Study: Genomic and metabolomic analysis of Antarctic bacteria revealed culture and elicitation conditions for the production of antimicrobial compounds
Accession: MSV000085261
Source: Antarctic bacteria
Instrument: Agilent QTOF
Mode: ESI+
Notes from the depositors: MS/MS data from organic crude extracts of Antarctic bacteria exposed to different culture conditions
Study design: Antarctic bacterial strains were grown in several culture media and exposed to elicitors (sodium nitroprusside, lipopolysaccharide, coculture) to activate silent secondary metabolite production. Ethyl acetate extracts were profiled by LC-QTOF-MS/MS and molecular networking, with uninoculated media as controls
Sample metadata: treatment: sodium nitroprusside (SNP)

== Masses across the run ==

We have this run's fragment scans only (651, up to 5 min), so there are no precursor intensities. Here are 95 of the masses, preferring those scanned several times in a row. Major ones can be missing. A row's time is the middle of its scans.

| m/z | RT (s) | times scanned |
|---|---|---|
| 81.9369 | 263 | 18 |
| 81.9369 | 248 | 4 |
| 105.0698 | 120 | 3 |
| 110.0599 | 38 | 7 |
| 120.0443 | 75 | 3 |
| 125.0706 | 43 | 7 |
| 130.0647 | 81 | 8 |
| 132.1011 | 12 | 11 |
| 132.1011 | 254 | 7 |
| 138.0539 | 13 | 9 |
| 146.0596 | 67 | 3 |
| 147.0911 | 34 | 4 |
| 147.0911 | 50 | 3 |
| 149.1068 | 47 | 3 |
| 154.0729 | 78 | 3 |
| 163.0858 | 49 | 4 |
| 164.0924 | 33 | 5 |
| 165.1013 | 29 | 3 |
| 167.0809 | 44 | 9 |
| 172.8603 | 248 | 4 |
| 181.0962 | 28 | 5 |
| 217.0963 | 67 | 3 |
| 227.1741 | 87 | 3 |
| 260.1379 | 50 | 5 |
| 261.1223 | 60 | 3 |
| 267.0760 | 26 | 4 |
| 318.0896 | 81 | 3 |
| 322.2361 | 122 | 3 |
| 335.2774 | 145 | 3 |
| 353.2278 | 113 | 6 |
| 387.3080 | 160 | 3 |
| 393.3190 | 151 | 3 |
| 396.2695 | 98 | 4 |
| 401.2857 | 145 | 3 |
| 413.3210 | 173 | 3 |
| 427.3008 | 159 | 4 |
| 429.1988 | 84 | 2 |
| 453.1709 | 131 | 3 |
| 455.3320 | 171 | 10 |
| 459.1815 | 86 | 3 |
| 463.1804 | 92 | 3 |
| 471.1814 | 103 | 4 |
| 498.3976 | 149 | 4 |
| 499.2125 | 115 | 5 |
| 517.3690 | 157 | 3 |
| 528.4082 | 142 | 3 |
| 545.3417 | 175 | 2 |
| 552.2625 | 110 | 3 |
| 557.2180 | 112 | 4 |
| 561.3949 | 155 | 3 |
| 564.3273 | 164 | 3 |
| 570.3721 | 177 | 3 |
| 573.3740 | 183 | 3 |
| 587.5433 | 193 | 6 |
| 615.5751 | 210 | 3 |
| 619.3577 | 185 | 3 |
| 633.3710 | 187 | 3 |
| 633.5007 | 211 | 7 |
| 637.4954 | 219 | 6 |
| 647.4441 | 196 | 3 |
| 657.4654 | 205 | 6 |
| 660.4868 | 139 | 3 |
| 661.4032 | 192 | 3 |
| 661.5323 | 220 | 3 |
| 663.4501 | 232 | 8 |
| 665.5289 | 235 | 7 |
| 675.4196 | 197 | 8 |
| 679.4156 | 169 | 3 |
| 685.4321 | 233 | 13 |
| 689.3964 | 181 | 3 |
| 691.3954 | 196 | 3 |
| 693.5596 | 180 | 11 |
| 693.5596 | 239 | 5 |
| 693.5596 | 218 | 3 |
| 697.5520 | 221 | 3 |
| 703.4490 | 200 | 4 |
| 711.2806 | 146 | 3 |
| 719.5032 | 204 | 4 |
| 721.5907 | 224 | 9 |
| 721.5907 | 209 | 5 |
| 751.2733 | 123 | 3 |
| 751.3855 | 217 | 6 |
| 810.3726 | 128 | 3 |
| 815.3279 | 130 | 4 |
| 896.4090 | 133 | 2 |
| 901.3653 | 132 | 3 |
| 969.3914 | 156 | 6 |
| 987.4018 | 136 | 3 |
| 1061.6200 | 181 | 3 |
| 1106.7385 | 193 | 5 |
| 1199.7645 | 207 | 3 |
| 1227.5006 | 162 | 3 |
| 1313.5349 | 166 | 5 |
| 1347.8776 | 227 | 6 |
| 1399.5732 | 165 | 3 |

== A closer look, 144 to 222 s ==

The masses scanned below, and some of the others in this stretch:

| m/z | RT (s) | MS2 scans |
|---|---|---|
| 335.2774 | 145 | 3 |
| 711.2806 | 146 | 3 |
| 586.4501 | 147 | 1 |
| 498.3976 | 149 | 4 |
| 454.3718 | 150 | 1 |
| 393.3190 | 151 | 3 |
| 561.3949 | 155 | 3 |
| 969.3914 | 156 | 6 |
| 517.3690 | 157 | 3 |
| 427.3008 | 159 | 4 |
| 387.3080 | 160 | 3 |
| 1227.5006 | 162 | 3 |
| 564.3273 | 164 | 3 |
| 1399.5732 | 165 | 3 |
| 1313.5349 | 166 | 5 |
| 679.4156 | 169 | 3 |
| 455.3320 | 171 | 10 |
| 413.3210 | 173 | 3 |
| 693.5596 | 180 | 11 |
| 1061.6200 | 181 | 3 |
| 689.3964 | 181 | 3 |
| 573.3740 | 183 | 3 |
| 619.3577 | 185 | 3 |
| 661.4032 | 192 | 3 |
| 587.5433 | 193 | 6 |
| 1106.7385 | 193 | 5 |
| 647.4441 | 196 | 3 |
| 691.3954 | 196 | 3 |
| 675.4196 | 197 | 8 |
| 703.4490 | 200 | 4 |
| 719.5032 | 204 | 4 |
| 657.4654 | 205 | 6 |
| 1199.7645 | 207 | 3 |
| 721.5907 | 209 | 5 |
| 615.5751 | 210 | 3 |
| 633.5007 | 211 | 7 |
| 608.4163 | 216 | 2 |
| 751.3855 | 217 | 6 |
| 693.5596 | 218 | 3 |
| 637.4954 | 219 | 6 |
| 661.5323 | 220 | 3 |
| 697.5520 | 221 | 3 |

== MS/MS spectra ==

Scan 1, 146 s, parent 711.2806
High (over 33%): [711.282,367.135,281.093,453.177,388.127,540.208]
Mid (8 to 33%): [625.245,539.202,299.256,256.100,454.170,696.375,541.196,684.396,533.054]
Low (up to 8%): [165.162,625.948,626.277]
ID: Tentative composition C32H48NaO16+.
Assigned peaks: 299.256 C18H35O3+ | 711.282 C32H48NaO16+ (precursor)

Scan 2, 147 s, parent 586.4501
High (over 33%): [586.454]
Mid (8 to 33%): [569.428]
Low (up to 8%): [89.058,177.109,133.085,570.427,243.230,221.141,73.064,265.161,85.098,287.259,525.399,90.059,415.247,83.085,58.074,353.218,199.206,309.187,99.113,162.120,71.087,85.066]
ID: C29H64NO10+; most likely C29H60O10 as [M+NH4]+. No structure assigned.
Chance of each structure for C29H60O10 [M+NH4]+: CCCCCCCCCCCOCCOCCOCCOCCOCCOCCOCCOCCOCCO 49% | something else 51%
Assigned peaks: 73.064 C4H9O+ | 83.085 C6H11+ | 89.058 C4H9O2+ | 133.085 C6H13O3+ | 199.206 C13H27O+ | 243.230 C15H31O2+ | 265.161 C12H25O6+ | 287.259 C17H35O3+ | 309.187 C14H29O7+ | 525.399 C27H57O9+ (loss of C2H7NO) | 569.428 C29H61O10+ (loss of NH3) | 586.454 C29H64NO10+ (precursor)

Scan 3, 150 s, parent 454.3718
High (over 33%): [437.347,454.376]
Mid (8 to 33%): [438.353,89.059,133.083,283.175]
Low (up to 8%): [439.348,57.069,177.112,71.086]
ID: C23H52NO7+; most likely C23H48O7 as [M+NH4]+. No structure assigned.
Chance of each structure for C23H48O7 [M+NH4]+: CCCCCCCCCCCOCCOCCOCCOCCOCCOCCO 50% | something else 50%
Assigned peaks: 57.069 C4H9+ | 89.059 C4H9O2+ | 177.112 C8H17O4+ | 283.175 C12H27O7+ | 437.347 C23H49O7+ (loss of NH3) | 454.376 C23H52NO7+ (precursor)

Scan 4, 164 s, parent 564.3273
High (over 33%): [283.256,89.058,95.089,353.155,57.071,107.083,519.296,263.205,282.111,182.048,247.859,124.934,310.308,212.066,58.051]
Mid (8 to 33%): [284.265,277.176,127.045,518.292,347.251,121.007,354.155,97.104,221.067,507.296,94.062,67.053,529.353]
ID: Small ions: 89.058 C4H9O2+, 57.071 C4H9+.

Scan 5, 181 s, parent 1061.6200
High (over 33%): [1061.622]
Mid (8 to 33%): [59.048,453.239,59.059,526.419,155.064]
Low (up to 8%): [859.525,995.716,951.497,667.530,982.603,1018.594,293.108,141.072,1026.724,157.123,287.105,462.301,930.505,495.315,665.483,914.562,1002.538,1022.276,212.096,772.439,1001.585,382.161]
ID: Small ions: 157.123 C9H17O2+, 59.059 C2H7N2+, 59.048 C3H7O+.

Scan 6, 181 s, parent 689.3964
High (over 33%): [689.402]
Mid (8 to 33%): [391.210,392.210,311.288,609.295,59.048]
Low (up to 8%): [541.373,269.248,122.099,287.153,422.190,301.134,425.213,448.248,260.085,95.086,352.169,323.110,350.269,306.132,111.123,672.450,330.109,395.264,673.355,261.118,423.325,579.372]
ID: Small ions: 95.086 C7H11+, 59.048 C3H7O+.

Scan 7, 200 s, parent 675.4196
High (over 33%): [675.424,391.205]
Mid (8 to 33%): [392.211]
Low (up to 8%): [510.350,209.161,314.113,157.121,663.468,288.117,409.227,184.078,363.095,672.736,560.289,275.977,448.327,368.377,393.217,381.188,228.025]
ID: C40H60NaO7+; most likely C40H60O7 as [M+Na]+. No structure assigned. This scan alone may not settle the call.
Assigned peaks: 157.121 C9H17O2+ | 391.205 C20H32NaO6+ | 675.424 C40H60NaO7+ (precursor)

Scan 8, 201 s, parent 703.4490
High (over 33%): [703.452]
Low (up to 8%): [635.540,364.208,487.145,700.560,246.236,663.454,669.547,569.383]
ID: Tentative composition C42H64NaO7+. This scan alone may not settle the call.

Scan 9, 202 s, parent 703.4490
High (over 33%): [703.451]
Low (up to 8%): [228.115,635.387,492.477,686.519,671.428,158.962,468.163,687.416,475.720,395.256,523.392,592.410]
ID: C42H64NaO7+; most likely C42H64O7 as [M+Na]+. No structure assigned. This scan alone may not settle the call.
Chance of each structure for C42H64O7 [M+Na]+: CCCCCCCCCCCCCCCCCC(=O)OCC(O)C1OC(c2ccc(C)c(C)c2)OC2COC(c3ccc(C)c(C)c3)OC21 35% | something else 65%
Assigned peaks: 523.392 C36H52NaO+ | 635.387 C37H56NaO7+ (loss of C5H8) | 671.428 C41H60NaO6+ (loss of CH4O) | 687.416 C41H60NaO7+ (loss of CH4) | 703.451 C42H64NaO7+ (precursor)

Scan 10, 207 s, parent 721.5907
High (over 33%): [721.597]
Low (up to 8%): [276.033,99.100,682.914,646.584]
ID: Tentative composition C51H77O2+. This scan alone may not settle the call.

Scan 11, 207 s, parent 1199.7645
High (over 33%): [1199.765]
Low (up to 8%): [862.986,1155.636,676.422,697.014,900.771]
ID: Tentative composition C73H108NaO12+. This scan alone may not settle the call.

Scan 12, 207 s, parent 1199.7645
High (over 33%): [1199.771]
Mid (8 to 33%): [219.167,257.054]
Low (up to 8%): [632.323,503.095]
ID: Tentative composition C73H108NaO12+. This scan alone may not settle the call.

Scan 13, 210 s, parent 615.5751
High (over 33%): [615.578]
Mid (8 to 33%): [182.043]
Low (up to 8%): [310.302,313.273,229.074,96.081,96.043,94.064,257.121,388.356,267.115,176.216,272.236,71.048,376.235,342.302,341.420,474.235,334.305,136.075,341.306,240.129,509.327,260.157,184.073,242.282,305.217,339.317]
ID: Small ions: 96.081 C6H10N+.

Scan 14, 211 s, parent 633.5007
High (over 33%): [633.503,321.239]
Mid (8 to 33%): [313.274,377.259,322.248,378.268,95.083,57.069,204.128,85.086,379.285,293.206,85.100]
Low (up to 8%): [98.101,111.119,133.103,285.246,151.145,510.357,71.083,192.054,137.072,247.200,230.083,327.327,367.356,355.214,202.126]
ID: Small ions: 85.100 C6H13+, 57.069 C4H9+.

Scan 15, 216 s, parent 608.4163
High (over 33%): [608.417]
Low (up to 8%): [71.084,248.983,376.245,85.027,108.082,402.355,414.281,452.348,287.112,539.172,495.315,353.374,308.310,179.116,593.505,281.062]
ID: Tentative composition C36H60NNaO3P+. This ion alone may not settle the call.

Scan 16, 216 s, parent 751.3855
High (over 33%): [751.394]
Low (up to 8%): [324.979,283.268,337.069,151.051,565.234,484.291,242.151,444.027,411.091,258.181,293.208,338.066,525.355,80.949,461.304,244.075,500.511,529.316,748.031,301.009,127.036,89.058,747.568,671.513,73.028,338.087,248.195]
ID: Small ions: 89.058 C4H9O2+, 73.028 C3H5O2+.

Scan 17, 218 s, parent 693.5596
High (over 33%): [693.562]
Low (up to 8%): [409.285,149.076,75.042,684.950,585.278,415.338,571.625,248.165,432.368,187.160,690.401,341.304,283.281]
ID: Tentative composition C40H78NaO7+. This scan alone may not settle the call.

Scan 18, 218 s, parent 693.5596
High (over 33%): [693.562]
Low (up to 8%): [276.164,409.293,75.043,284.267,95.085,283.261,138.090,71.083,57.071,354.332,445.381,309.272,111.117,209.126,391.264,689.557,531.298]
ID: Tentative composition C40H78NaO7+. This scan alone may not settle the call.

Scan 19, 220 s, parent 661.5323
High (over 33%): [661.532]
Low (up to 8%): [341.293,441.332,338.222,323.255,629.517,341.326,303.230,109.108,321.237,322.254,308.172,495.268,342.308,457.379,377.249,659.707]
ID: Tentative composition C39H74NaO6+. This scan alone may not settle the call.

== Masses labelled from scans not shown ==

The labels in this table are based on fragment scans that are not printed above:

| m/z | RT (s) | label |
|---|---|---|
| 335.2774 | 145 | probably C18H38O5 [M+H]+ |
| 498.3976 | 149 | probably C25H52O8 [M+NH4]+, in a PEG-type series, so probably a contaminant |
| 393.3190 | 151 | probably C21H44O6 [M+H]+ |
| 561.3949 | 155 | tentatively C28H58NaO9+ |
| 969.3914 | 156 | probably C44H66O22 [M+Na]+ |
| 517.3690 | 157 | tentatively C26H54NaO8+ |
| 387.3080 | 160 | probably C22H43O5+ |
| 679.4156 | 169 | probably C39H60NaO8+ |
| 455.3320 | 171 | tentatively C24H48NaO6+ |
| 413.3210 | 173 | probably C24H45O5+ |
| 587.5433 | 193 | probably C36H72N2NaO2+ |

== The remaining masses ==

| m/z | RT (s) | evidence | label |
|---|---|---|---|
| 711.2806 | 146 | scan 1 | tentatively C32H48NaO16+ |
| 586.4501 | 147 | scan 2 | probably C29H60O10 [M+NH4]+, in a PEG-type series, so probably a contaminant |
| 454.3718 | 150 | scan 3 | probably C23H48O7 [M+NH4]+, in a PEG-type series, so probably a contaminant |
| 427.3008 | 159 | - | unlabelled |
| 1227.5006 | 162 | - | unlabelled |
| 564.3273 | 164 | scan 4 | unlabelled |
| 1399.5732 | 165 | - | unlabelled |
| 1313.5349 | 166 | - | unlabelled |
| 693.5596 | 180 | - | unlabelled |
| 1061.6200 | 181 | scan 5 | unlabelled |
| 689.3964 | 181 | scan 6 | unlabelled |
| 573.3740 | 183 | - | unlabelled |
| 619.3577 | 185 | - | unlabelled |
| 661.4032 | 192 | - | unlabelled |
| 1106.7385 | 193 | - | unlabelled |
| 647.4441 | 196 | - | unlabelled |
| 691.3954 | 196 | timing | probably [M+K]+ of the molecule that gives 675.4196 (C40H60O7) |
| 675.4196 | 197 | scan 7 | probably C40H60O7 [M+Na]+ |
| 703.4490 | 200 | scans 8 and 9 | probably C42H64O7 [M+Na]+ |
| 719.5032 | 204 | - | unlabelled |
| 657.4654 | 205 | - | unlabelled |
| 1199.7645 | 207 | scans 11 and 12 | tentatively C73H108NaO12+ |
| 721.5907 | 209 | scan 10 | tentatively C51H77O2+ |
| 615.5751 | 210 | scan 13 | unlabelled |
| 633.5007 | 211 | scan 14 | unlabelled |
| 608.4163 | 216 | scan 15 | tentatively C36H60NNaO3P+ |
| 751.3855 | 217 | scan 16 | unlabelled |
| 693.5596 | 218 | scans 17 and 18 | tentatively C40H78NaO7+ |
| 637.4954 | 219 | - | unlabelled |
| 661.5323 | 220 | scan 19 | tentatively C39H74NaO6+ |
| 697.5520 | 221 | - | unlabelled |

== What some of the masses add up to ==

- At 197 s, 2 masses probably come from one molecule, C40H60O7: 675.4196 [M+Na]+ and 691.3954 [M+K]+.